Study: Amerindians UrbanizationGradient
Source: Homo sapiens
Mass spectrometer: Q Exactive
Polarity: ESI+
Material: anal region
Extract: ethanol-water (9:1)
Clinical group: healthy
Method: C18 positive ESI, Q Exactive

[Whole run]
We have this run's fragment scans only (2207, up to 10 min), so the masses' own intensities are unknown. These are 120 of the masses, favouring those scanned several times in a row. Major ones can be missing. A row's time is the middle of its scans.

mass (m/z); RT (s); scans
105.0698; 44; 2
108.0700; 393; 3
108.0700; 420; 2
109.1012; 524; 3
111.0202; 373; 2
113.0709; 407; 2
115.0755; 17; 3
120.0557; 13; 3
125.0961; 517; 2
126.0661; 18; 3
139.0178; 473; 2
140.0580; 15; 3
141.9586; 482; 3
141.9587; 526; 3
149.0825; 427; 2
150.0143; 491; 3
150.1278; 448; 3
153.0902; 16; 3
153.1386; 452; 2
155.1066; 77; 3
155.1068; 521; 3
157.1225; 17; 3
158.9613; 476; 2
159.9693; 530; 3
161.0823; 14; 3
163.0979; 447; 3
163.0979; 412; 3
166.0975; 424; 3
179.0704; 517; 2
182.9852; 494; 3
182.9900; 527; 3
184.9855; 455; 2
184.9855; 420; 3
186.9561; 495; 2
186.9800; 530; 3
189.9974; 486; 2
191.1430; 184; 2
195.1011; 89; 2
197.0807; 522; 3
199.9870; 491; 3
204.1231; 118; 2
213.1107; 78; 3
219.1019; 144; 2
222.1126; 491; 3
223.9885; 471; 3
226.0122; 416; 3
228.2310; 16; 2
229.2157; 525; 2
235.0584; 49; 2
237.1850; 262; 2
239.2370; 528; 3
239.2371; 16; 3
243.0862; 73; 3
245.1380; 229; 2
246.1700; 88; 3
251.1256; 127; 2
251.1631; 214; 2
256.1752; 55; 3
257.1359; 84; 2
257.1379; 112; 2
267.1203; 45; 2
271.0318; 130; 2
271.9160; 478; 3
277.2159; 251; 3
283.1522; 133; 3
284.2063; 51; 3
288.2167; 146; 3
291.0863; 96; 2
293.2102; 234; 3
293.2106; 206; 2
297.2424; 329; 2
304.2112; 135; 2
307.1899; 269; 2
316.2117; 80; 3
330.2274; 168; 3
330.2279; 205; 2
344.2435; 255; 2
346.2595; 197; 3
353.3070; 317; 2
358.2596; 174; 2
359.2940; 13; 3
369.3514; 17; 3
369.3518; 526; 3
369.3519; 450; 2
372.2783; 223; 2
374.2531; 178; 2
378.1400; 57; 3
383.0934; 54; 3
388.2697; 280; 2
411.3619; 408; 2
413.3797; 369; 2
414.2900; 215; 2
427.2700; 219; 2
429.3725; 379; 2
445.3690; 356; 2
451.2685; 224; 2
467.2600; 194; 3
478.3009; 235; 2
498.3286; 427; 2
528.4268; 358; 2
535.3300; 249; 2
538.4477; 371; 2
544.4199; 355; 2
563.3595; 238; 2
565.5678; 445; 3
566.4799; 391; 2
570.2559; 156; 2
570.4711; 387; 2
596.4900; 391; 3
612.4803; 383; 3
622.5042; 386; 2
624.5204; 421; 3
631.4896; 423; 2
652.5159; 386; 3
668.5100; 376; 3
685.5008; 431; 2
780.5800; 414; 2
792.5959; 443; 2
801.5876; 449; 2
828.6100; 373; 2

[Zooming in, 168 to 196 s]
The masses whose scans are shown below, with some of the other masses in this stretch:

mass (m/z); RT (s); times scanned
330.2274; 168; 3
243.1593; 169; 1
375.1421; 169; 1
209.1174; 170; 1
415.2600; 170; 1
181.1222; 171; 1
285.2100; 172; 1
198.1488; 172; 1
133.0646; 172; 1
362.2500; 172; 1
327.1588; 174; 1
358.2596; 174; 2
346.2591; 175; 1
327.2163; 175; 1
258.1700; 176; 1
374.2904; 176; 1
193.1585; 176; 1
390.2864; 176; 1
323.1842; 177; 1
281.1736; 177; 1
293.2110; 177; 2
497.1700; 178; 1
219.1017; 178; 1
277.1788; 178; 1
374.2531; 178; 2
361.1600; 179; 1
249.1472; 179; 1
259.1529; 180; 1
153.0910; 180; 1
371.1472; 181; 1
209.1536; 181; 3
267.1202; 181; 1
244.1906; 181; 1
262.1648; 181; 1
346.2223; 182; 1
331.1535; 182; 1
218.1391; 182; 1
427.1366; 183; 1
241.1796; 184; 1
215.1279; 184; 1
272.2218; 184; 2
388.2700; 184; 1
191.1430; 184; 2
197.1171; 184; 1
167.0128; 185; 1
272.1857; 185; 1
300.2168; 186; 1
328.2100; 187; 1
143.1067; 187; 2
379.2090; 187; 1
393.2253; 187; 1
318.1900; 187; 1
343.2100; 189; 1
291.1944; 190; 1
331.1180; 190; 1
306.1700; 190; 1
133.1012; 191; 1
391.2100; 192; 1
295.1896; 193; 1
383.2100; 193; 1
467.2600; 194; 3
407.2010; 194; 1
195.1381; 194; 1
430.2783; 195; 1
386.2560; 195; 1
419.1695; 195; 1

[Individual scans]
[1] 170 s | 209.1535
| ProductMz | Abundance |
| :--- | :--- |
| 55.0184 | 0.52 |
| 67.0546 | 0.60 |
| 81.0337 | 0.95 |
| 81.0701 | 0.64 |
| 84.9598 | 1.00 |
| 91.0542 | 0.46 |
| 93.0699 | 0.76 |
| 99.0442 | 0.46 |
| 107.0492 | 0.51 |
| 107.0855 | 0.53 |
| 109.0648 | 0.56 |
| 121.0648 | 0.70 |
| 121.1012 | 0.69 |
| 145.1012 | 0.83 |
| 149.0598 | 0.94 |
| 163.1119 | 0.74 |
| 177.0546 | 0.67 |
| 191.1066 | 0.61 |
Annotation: Composition C13H21O2+; not identified further.
Annotated peaks: 55.0184 C3H3O+ (C10H18O lost); 67.0546 C5H7+ (C8H14O2 lost); 81.0337 C5H5O+ (C8H16O lost); 81.0701 C6H9+ (C7H12O2 lost); 91.0542 C7H7+ (C6H14O2 lost); 93.0699 C7H9+ (C6H12O2 lost); 99.0442 C5H7O2+ (C8H14 lost); 107.0492 C7H7O+ (C6H14O lost); 107.0855 C8H11+ (C5H10O2 lost); 109.0648 C7H9O+ (C6H12O lost); 121.0648 C8H9O+ (C5H12O lost); 145.1012 C11H13+; 163.1119 C11H15O+ (C2H6O lost)

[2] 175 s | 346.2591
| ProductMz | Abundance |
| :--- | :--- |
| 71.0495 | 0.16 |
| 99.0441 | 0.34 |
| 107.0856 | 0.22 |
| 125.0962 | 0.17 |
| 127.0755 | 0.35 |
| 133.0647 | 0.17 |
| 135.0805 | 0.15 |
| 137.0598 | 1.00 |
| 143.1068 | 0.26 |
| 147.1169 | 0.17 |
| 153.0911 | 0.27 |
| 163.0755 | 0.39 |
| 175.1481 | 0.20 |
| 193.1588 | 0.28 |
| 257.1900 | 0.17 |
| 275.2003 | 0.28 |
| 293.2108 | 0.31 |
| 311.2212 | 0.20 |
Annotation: Ion C18H36NO5+, likely [M+NH4]+ of C18H32O5; structure open.
Annotated peaks: 71.0495 C4H7O+; 99.0441 C5H7O2+; 107.0856 C8H11+; 127.0755 C7H11O2+; 133.0647 C9H9O+; 135.0805 C9H11O+; 137.0598 C8H9O2+; 143.1068 C8H15O2+; 147.1169 C11H15+; 153.0911 C9H13O2+; 163.0755 C10H11O2+; 175.1481 C13H19+; 257.1900 C18H25O+; 275.2003 C18H27O2+; 293.2108 C18H29O3+ (2 H2O + NH3 lost); 311.2212 C18H31O4+ (H2O + NH3 lost)

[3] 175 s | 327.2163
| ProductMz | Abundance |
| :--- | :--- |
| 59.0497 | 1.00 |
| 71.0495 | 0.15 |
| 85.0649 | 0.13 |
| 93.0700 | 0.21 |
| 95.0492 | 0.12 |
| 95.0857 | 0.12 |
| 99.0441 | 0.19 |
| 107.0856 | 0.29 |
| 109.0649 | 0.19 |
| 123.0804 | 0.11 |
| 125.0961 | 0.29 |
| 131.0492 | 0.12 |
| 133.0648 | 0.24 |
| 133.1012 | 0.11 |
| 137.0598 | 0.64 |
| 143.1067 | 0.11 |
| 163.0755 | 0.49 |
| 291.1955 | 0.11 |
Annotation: Ion C18H31O5+, likely [M+H]+ of C18H30O5; structure open.
Annotated peaks: 59.0497 C3H7O+; 71.0495 C4H7O+; 85.0649 C5H9O+; 93.0700 C7H9+; 95.0492 C6H7O+; 95.0857 C7H11+; 99.0441 C5H7O2+; 107.0856 C8H11+; 109.0649 C7H9O+; 131.0492 C9H7O+; 133.0648 C9H9O+; 137.0598 C8H9O2+ (C10H22O3 lost); 143.1067 C8H15O2+ (C10H16O3 lost); 163.0755 C10H11O2+; 291.1955 C18H27O3+ (2 H2O lost)

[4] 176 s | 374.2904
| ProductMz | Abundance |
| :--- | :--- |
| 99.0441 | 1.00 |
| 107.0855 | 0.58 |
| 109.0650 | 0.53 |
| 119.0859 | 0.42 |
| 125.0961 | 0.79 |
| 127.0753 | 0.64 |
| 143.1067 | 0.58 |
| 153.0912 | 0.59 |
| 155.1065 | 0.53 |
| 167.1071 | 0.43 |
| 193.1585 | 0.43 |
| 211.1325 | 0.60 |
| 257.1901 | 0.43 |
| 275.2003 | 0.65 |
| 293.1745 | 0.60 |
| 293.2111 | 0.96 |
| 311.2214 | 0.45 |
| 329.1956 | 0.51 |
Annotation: Best ion formula, uncertain: C20H40NO5+. This spectrum alone may not be enough to confirm it.
Annotated peaks: 99.0441 C5H7O2+; 107.0855 C8H11+; 109.0650 C7H9O+; 119.0859 C9H11+; 127.0753 C7H11O2+; 143.1067 C8H15O2+; 153.0912 C9H13O2+; 155.1065 C9H15O2+; 167.1071 C10H15O2+; 193.1585 C13H21O+; 257.1901 C18H25O+; 275.2003 C18H27O2+; 293.2111 C18H29O3+; 311.2214 C18H31O4+

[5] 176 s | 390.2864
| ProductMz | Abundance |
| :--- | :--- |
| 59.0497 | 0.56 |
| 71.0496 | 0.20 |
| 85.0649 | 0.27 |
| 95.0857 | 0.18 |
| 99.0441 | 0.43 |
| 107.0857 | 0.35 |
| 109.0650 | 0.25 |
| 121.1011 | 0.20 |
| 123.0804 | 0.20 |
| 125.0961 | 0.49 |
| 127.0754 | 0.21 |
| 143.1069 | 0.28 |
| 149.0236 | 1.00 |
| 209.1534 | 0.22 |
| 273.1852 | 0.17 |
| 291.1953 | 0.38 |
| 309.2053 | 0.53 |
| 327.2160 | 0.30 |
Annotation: Best ion formula, uncertain: C20H40NO6+. A better scan would help confirm this.
Annotated peaks: 59.0497 C3H7O+; 71.0496 C4H7O+; 85.0649 C5H9O+; 95.0857 C7H11+; 99.0441 C5H7O2+; 107.0857 C8H11+; 109.0650 C7H9O+; 127.0754 C7H11O2+; 143.1069 C8H15O2+; 149.0236 C8H5O3+; 209.1534 C13H21O2+; 273.1852 C18H25O2+; 291.1953 C18H27O3+; 309.2053 C18H29O4+; 327.2160 C18H31O5+

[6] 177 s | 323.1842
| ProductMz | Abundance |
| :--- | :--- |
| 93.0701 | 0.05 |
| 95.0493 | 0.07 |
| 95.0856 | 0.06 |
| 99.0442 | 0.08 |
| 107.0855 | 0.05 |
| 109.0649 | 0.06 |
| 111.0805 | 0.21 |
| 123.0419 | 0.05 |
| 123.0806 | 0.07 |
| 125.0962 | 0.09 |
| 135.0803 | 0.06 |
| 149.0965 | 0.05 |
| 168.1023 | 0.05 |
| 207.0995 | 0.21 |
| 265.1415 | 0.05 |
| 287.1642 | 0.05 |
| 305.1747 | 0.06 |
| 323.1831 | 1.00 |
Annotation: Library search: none. Formula: undetermined. Mass differences fit H2O to 305.1747, 2 H2O to 287.1642. By mass alone: 149.0965 C10H13O+, 107.0855 C8H11+, 95.0856 C7H11+, 93.0701 C7H9+.

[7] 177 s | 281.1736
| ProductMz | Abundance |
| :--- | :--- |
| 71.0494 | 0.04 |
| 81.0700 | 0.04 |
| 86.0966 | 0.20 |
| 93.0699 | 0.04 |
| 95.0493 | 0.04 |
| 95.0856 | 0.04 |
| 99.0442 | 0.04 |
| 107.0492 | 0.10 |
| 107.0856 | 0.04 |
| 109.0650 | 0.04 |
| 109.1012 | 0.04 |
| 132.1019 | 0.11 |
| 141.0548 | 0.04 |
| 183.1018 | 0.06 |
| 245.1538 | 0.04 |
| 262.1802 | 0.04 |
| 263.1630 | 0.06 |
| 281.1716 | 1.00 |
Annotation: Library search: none. Formula: undetermined. Mass differences fit H2O to 263.1630, 2 H2O to 245.1538. By mass alone: 109.1012 C8H13+, 107.0856 C8H11+, 95.0856 C7H11+, 93.0699 C7H9+, 86.0966 C5H12N+, 81.0700 C6H9+, 71.0494 C4H7O+. Possible markers: 86.0966 (leucine or isoleucine immonium).

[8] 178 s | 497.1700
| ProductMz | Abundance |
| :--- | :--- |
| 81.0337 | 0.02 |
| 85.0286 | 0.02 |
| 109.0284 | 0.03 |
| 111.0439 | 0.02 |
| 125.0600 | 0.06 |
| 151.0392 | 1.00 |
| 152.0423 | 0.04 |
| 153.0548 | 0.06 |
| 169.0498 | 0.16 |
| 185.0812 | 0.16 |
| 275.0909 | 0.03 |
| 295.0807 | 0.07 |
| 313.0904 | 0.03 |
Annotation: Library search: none. Ranked ion formulas (unconfirmed): C29H25N2O6+ 0.09.

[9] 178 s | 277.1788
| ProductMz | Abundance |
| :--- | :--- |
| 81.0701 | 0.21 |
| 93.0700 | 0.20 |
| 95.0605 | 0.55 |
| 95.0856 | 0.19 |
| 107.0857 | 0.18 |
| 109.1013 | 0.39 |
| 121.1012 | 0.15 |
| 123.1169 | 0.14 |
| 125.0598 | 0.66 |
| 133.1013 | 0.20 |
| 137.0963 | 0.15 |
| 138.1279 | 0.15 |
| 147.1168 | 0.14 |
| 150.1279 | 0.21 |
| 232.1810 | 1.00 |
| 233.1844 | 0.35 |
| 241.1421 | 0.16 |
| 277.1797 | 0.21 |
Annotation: Composition C17H25O3+; not identified further. A better scan would help confirm this.
Annotated peaks: 81.0701 C6H9+ (C11H16O3 lost); 93.0700 C7H9+ (C10H16O3 lost); 95.0856 C7H11+ (C10H14O3 lost); 107.0857 C8H11+ (C9H14O3 lost); 109.1013 C8H13+ (C9H12O3 lost); 123.1169 C9H15+ (C8H10O3 lost); 125.0598 C7H9O2+ (C10H16O lost); 137.0963 C9H13O+ (C8H12O2 lost); 147.1168 C11H15+ (C6H10O3 lost); 232.1810 C16H24O+•; 277.1797 precursor

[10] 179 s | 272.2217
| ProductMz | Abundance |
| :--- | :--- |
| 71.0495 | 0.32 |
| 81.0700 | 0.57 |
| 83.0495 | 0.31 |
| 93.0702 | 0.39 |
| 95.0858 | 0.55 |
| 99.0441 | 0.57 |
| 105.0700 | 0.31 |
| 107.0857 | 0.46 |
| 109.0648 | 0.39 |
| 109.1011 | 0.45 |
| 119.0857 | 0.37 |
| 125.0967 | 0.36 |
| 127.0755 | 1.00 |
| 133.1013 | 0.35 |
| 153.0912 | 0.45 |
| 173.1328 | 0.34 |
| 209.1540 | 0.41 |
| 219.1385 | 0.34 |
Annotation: Ion C15H30NO3+, likely [M+NH4]+ of C15H26O3; structure open.
Annotated peaks: 71.0495 C4H7O+; 81.0700 C6H9+ (C9H21NO3 lost); 83.0495 C5H7O+ (C10H23NO2 lost); 93.0702 C7H9+; 95.0858 C7H11+ (C8H19NO3 lost); 99.0441 C5H7O2+ (C10H23NO lost); 105.0700 C8H9+; 107.0857 C8H11+; 109.0648 C7H9O+; 109.1011 C8H13+ (C7H17NO3 lost); 119.0857 C9H11+; 127.0755 C7H11O2+ (C8H19NO lost); 173.1328 C13H17+; 209.1540 C13H21O2+

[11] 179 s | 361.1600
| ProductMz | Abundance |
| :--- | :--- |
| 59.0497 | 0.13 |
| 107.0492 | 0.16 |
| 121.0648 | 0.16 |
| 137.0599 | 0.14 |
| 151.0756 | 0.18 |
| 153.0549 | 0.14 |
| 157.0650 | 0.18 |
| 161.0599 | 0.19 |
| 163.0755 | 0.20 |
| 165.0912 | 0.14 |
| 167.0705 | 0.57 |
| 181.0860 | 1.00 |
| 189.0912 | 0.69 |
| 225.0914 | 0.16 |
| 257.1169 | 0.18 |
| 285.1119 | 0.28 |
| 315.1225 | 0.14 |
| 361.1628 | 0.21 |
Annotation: Probably not a sample metabolite as such: calcium adduct ion, CaC15H31NO4S+.

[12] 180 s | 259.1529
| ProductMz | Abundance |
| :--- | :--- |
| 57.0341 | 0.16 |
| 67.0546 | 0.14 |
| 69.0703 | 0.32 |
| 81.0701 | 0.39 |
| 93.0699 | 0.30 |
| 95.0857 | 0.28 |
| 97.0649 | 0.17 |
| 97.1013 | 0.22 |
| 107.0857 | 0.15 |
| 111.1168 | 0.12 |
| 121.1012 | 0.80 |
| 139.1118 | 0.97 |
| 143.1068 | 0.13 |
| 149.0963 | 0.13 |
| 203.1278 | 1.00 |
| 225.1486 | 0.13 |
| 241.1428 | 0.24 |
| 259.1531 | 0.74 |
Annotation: Ion C13H23O5+, likely [M+H]+ of C13H22O5; structure open.
Annotated peaks: 57.0341 C3H5O+; 67.0546 C5H7+ (C8H16O5 lost); 69.0703 C5H9+ (C8H14O5 lost); 81.0701 C6H9+ (C7H14O5 lost); 93.0699 C7H9+ (C6H14O5 lost); 95.0857 C7H11+ (C6H12O5 lost); 97.0649 C6H9O+ (C7H14O4 lost); 97.1013 C7H13+ (C6H10O5 lost); 107.0857 C8H11+ (C5H12O5 lost); 111.1168 C8H15+ (C5H8O5 lost); 139.1118 C9H15O+ (C4H8O4 lost); 143.1068 C8H15O2+ (C5H8O3 lost); 149.0963 C10H13O+; 203.1278 C10H19O4+ (C3H4O lost); 241.1428 C13H21O4+ (H2O lost); 259.1531 precursor
Possible structures for C13H22O5 [M+H]+ (probability): 10-(oxiran-2-ylmethoxy)-10-oxodecanoic acid, O=C(O)CCCCCCCCC(=O)OCC1CO1: 0.09; O=C1CCCCCCCCC(=O)OCC(O)CO1 (in silico): 0.03; none of these: 0.88

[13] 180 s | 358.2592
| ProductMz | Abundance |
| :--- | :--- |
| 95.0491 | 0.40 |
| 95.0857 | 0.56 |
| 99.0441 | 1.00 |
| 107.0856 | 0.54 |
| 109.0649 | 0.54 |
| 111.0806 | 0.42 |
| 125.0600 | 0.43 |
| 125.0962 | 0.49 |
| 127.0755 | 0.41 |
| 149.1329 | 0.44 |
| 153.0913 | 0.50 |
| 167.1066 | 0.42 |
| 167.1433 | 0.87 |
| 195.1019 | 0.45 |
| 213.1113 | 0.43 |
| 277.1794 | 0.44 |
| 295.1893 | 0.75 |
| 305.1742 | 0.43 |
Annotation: Ion C19H36NO5+, likely [M+NH4]+ of C19H32O5; structure open.
Annotated peaks: 95.0491 C6H7O+; 95.0857 C7H11+; 99.0441 C5H7O2+; 107.0856 C8H11+; 109.0649 C7H9O+; 111.0806 C7H11O+; 125.0600 C7H9O2+; 127.0755 C7H11O2+; 149.1329 C11H17+; 153.0913 C9H13O2+; 167.1066 C10H15O2+ (C9H21NO3 lost); 167.1433 C11H19O+ (C8H17NO4 lost); 195.1019 C11H15O3+; 213.1113 C11H17O4+ (C8H19NO lost); 277.1794 C17H25O3+; 295.1893 C17H27O4+

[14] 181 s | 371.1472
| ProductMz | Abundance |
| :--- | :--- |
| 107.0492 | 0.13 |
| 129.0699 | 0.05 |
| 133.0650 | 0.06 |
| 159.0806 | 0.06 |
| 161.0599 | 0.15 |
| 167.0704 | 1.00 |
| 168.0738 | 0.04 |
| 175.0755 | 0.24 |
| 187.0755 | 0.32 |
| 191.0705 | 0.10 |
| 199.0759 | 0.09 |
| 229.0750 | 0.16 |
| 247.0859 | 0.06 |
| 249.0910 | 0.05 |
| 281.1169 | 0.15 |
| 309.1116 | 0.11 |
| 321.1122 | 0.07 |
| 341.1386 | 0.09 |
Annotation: Best ion formula, uncertain: C21H23O6+.
Annotated peaks: 107.0492 C7H7O+; 129.0699 C10H9+; 133.0650 C9H9O+; 159.0806 C11H11O+; 161.0599 C10H9O2+; 167.0704 C9H11O3+; 175.0755 C11H11O2+ (C10H12O4 lost); 187.0755 C12H11O2+ (C9H12O4 lost); 191.0705 C11H11O3+ (C10H12O3 lost); 199.0759 C13H11O2+ (C8H12O4 lost); 249.0910 C17H13O2+ (C4H10O4 lost); 281.1169 C18H17O3+ (C3H6O3 lost); 309.1116 C19H17O4+ (C2H6O2 lost); 321.1122 C20H17O4+; 341.1386 C20H21O5+ (CH2O lost)
Possible structures for C21H24O7 [M+H-H2O]+ (probability): Simulanol, COc1cc(C2Oc3c(OC)cc(C=CCO)cc3C2CO)cc(OC)c1O: 0.20; none of these: 0.80

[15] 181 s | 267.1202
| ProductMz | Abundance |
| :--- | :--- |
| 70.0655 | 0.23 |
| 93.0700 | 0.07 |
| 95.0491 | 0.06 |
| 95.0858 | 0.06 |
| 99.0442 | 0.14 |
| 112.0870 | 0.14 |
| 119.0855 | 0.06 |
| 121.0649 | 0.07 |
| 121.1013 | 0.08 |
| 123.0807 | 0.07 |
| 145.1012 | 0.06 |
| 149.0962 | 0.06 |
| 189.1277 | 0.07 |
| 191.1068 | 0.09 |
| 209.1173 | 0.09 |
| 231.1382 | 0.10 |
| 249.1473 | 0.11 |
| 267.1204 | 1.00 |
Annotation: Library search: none. Formula: undetermined. By mass alone: 95.0858 C7H11+, 93.0700 C7H9+, 70.0655 C4H8N+. Possible markers: 70.0655 (proline immonium).

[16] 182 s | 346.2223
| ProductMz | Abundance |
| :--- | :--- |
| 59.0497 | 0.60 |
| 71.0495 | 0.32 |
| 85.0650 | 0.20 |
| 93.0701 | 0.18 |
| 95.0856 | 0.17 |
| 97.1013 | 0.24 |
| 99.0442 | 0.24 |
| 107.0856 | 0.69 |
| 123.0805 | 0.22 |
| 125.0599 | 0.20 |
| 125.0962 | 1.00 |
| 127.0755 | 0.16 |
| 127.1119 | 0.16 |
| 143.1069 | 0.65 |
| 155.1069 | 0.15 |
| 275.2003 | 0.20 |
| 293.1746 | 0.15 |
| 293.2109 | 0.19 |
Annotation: Ion C17H32NO6+, likely [M+NH4]+ of C17H28O6; structure open.
Annotated peaks: 59.0497 C3H7O+; 71.0495 C4H7O+; 85.0650 C5H9O+; 93.0701 C7H9+; 95.0856 C7H11+; 97.1013 C7H13+; 99.0442 C5H7O2+; 107.0856 C8H11+; 125.0599 C7H9O2+; 127.0755 C7H11O2+; 127.1119 C8H15O+; 143.1069 C8H15O2+; 155.1069 C9H15O2+ (C8H17NO4 lost); 293.1746 C17H25O4+ (2 H2O + NH3 lost)

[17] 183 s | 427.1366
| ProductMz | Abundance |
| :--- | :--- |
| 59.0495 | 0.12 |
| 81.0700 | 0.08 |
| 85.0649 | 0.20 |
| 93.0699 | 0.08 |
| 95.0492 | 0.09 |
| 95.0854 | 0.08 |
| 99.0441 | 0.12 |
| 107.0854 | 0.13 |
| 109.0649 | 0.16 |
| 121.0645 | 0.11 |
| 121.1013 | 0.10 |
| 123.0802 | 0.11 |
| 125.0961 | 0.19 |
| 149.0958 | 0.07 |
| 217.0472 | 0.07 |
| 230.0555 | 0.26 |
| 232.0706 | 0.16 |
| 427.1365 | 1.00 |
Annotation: Ion C21H24NaO8+, likely [M+Na]+ of C21H24O8; structure open.
Annotated peaks: 59.0495 C3H7O+; 81.0700 C6H9+; 85.0649 C5H9O+; 93.0699 C7H9+; 95.0492 C6H7O+; 95.0854 C7H11+; 99.0441 C5H7O2+; 107.0854 C8H11+; 109.0649 C7H9O+; 121.0645 C8H9O+; 149.0958 C10H13O+; 217.0472 C10H10NaO4+; 230.0555 C11H11NaO4+•; 232.0706 C11H13NaO4+•; 427.1365 precursor

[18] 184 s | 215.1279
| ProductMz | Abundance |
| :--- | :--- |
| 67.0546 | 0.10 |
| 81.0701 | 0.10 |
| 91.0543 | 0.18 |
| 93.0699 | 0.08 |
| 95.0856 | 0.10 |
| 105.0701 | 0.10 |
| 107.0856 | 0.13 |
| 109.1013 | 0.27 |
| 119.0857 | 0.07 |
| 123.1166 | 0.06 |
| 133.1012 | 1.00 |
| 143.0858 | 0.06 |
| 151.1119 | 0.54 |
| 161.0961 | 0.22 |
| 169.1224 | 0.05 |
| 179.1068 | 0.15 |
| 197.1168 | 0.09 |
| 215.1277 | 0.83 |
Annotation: Tentatively the lipid FA 11:2;O2 (C11H18O4, [M+H]+).
Annotated peaks: 67.0546 C5H7+ (C6H12O4 lost); 81.0701 C6H9+ (C5H10O4 lost); 91.0543 C7H7+; 93.0699 C7H9+ (C4H10O4 lost); 95.0856 C7H11+ (C4H8O4 lost); 105.0701 C8H9+; 107.0856 C8H11+ (C3H8O4 lost); 109.1013 C8H13+ (C3H6O4 lost); 119.0857 C9H11+; 123.1166 C9H15+ (C2H4O4 lost); 143.0858 C11H11+; 151.1119 C10H15O+ (CH2O2 + H2O lost); 161.0961 C11H13O+ (3 H2O lost); 169.1224 C10H17O2+ (CH2O2 lost); 179.1068 C11H15O2+ (2 H2O lost); 197.1168 C11H17O3+ (H2O lost); 215.1277 precursor

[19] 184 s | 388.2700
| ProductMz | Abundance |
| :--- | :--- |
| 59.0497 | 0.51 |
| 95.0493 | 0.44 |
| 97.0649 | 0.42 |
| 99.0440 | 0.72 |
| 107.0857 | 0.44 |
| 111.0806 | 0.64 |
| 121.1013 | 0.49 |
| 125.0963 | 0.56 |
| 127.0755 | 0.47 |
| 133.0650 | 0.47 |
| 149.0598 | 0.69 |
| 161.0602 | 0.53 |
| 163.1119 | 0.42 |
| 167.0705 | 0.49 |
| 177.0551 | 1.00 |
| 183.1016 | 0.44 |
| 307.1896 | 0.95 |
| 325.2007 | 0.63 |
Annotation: Best ion formula, uncertain: C20H38NO6+. A better scan would help confirm this.
Annotated peaks: 59.0497 C3H7O+; 95.0493 C6H7O+; 97.0649 C6H9O+; 99.0440 C5H7O2+; 107.0857 C8H11+; 111.0806 C7H11O+; 127.0755 C7H11O2+; 133.0650 C9H9O+; 149.0598 C9H9O2+; 161.0602 C10H9O2+; 163.1119 C11H15O+; 167.0705 C9H11O3+; 177.0551 C10H9O3+; 183.1016 C10H15O3+; 307.1896 C18H27O4+; 325.2007 C18H29O5+

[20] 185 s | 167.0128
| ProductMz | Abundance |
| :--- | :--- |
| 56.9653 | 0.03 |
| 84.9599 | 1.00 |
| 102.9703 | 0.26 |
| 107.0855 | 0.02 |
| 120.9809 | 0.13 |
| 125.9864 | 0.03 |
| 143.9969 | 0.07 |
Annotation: Likely inorganic or metal-containing ion.

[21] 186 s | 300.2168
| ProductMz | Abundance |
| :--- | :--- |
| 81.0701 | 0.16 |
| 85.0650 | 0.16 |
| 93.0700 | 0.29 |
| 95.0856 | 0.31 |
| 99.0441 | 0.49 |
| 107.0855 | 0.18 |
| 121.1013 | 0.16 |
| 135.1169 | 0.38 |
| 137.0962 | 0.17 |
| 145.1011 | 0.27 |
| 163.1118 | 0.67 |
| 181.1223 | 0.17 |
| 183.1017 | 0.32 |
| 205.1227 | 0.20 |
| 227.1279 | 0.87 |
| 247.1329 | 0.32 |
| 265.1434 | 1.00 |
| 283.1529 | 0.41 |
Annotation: Composition C16H30NO4+; not identified further. Likely class: Fatty Acyls. A better scan would help confirm this.
Annotated peaks: 81.0701 C6H9+; 85.0650 C5H9O+; 93.0700 C7H9+; 95.0856 C7H11+; 99.0441 C5H7O2+; 107.0855 C8H11+ (C8H19NO4 lost); 135.1169 C10H15+ (C6H15NO4 lost); 137.0962 C9H13O+ (C7H17NO3 lost); 145.1011 C11H13+; 163.1118 C11H15O+; 181.1223 C11H17O2+ (C5H13NO2 lost); 183.1017 C10H15O3+ (C6H15NO lost); 205.1227 C13H17O2+; 227.1279 C12H19O4+ (C4H11N lost)

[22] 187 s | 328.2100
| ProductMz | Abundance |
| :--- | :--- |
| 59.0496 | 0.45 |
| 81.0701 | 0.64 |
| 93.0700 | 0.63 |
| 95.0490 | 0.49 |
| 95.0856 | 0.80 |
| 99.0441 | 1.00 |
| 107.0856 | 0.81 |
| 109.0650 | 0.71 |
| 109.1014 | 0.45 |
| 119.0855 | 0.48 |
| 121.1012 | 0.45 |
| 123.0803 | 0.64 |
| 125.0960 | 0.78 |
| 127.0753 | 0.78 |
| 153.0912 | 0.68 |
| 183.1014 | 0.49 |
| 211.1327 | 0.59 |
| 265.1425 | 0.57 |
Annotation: Best ion formula, uncertain: C17H30NO5+. A better scan would help confirm this.
Annotated peaks: 59.0496 C3H7O+; 81.0701 C6H9+; 93.0700 C7H9+; 95.0490 C6H7O+; 95.0856 C7H11+; 99.0441 C5H7O2+; 107.0856 C8H11+; 109.0650 C7H9O+; 109.1014 C8H13+; 119.0855 C9H11+; 127.0753 C7H11O2+; 153.0912 C9H13O2+ (C8H17NO3 lost); 183.1014 C10H15O3+ (C7H15NO2 lost); 211.1327 C12H19O3+ (C5H11NO2 lost); 265.1425 C15H21O4+

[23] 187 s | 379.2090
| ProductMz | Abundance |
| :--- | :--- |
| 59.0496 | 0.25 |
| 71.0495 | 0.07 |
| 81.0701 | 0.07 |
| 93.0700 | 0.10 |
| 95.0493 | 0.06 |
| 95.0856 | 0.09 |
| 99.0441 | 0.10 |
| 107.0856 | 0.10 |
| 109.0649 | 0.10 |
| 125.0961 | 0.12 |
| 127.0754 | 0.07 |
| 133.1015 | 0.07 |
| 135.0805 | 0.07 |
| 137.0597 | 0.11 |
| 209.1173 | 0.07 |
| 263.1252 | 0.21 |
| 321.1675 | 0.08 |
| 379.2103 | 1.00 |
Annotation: Best ion formula, uncertain: C19H32NaO6+. Another ion of the same compound would help confirm this.
Annotated peaks: 59.0496 C3H7O+; 71.0495 C4H7O+; 81.0701 C6H9+; 93.0700 C7H9+; 95.0493 C6H7O+; 95.0856 C7H11+; 99.0441 C5H7O2+; 107.0856 C8H11+; 109.0649 C7H9O+; 127.0754 C7H11O2+; 135.0805 C9H11O+; 137.0597 C8H9O2+; 209.1173 C12H17O3+ (C7H15NaO3 lost); 263.1252 C13H20NaO4+ (C6H12O2 lost); 321.1675 C16H26NaO5+ (C3H6O lost); 379.2103 precursor

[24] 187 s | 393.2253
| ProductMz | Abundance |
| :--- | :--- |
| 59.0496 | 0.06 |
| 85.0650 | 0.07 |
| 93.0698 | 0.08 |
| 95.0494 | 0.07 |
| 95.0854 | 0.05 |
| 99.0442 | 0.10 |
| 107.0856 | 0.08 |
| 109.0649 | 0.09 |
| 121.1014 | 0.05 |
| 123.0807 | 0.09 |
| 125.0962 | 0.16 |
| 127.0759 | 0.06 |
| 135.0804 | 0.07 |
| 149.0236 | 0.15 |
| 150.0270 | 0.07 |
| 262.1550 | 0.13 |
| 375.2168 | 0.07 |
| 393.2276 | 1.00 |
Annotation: Best ion formula, uncertain: C22H33O6+.
Annotated peaks: 59.0496 C3H7O+; 85.0650 C5H9O+; 93.0698 C7H9+; 95.0494 C6H7O+; 95.0854 C7H11+; 99.0442 C5H7O2+; 107.0856 C8H11+; 109.0649 C7H9O+; 127.0759 C7H11O2+; 135.0804 C9H11O+; 149.0236 C8H5O3+; 262.1550 C16H22O3+•; 375.2168 C22H31O5+ (H2O lost); 393.2276 precursor

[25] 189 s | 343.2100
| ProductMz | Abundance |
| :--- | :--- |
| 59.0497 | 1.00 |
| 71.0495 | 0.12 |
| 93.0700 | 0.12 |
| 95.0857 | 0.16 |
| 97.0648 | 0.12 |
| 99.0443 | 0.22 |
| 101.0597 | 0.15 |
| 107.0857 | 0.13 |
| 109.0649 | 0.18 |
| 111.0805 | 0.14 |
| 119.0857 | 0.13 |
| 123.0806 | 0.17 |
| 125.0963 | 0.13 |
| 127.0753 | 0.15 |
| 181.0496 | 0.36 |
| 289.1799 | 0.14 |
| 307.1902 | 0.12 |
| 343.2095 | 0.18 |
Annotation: Ion C18H31O6+, likely [M+H]+ of C18H30O6; structure open.
Annotated peaks: 59.0497 C3H7O+; 71.0495 C4H7O+; 93.0700 C7H9+; 95.0857 C7H11+; 97.0648 C6H9O+; 99.0443 C5H7O2+; 101.0597 C5H9O2+; 107.0857 C8H11+; 109.0649 C7H9O+; 111.0805 C7H11O+; 119.0857 C9H11+; 127.0753 C7H11O2+; 181.0496 C9H9O4+; 289.1799 C18H25O3+ (3 H2O lost); 307.1902 C18H27O4+ (2 H2O lost); 343.2095 precursor

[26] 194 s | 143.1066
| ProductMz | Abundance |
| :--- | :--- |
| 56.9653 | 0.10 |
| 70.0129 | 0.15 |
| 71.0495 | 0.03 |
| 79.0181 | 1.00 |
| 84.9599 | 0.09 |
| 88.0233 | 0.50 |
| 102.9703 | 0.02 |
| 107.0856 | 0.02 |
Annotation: Ion C8H15O2+, likely [M+H]+ of C8H14O2; structure open. Much of the strong signal is not assigned to this ion.

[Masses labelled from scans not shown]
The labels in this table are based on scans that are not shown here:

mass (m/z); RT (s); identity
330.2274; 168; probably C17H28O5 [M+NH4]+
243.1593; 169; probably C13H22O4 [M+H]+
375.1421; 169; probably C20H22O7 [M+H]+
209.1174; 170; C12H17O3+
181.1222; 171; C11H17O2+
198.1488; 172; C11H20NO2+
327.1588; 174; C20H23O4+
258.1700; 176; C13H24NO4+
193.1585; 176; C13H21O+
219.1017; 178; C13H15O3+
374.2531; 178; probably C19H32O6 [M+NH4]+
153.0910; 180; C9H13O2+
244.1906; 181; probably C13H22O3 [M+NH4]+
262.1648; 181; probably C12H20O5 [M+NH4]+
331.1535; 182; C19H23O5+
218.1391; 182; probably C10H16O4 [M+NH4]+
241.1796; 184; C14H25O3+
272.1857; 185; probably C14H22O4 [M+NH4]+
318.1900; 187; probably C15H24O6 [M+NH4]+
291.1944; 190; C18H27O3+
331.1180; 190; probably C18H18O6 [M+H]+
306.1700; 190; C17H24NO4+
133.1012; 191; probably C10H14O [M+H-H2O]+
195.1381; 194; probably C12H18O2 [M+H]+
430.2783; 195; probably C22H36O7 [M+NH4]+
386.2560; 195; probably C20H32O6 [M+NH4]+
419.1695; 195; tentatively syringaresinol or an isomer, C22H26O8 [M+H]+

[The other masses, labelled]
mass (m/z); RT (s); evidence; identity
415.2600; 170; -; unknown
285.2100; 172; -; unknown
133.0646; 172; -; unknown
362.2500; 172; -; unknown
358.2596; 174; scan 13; probably C19H32O5 [M+NH4]+
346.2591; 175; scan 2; probably C18H32O5 [M+NH4]+
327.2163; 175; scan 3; probably C18H30O5 [M+H]+
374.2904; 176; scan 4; tentatively C20H40NO5+
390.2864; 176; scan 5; tentatively C20H40NO6+
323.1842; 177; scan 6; unknown
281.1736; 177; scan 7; unknown
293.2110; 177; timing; probably [M+H-2H2O]+ of the molecule that gives 346.2591 (C18H32O5)
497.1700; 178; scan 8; unknown
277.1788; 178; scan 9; probably C17H25O3+
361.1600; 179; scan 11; probably a calcium adduct ion
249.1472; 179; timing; probably [M+Na]+ of the molecule that gives 244.1906 (C13H22O3)
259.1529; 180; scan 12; probably C13H22O5 [M+H]+
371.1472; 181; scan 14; tentatively C21H23O6+
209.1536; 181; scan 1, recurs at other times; C13H21O2+ (perhaps background, or a peak's tail)
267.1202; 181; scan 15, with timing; probably [M+Na]+ of the molecule that gives 262.1648 (C12H20O5)
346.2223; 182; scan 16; probably C17H28O6 [M+NH4]+
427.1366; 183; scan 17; probably C21H24O8 [M+Na]+
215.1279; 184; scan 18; tentatively FA 11:2;O2, C11H18O4 [M+H]+
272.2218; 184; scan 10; probably C15H26O3 [M+NH4]+
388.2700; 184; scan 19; tentatively C20H38NO6+
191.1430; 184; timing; probably [M+H-2H2O]+ of the molecule that gives 244.1906 (C13H22O3)
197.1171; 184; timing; probably [M+H-H2O]+ of the molecule that gives 215.1279 (tentatively FA 11:2;O2)
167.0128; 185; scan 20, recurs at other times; probably an inorganic or metal-containing ion (perhaps background, or a peak's tail)
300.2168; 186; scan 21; probably C16H30NO4+
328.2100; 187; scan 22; tentatively C17H30NO5+
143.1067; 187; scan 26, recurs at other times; probably C8H14O2 [M+H]+ (the spectrum may be mixed) (perhaps background, or a peak's tail)
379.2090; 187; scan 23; tentatively C19H32NaO6+
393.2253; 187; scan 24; tentatively C22H33O6+
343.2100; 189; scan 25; probably C18H30O6 [M+H]+
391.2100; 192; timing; probably [M+Na]+ of the molecule that gives 386.2560 (C20H32O6)
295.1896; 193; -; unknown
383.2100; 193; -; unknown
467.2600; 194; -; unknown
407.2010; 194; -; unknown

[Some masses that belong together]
- At 175 s, 2 masses probably come from one molecule, C18H32O5: 346.2591 [M+NH4]+ and 293.2110 [M+H-2H2O]+.
- At 181 s, 3 masses probably come from one molecule, C13H22O3: 244.1906 [M+NH4]+, 249.1472 [M+Na]+ and 191.1430 [M+H-2H2O]+.
- At 181 s, 2 masses probably come from one molecule, C12H20O5: 262.1648 [M+NH4]+ and 267.1202 [M+Na]+.
- At 184 s, 2 masses probably come from one molecule, tentatively FA 11:2;O2 (C11H18O4): 215.1279 [M+H]+ and 197.1171 [M+H-H2O]+.
- At 195 s, 2 masses probably come from one molecule, C20H32O6: 386.2560 [M+NH4]+ and 391.2100 [M+Na]+.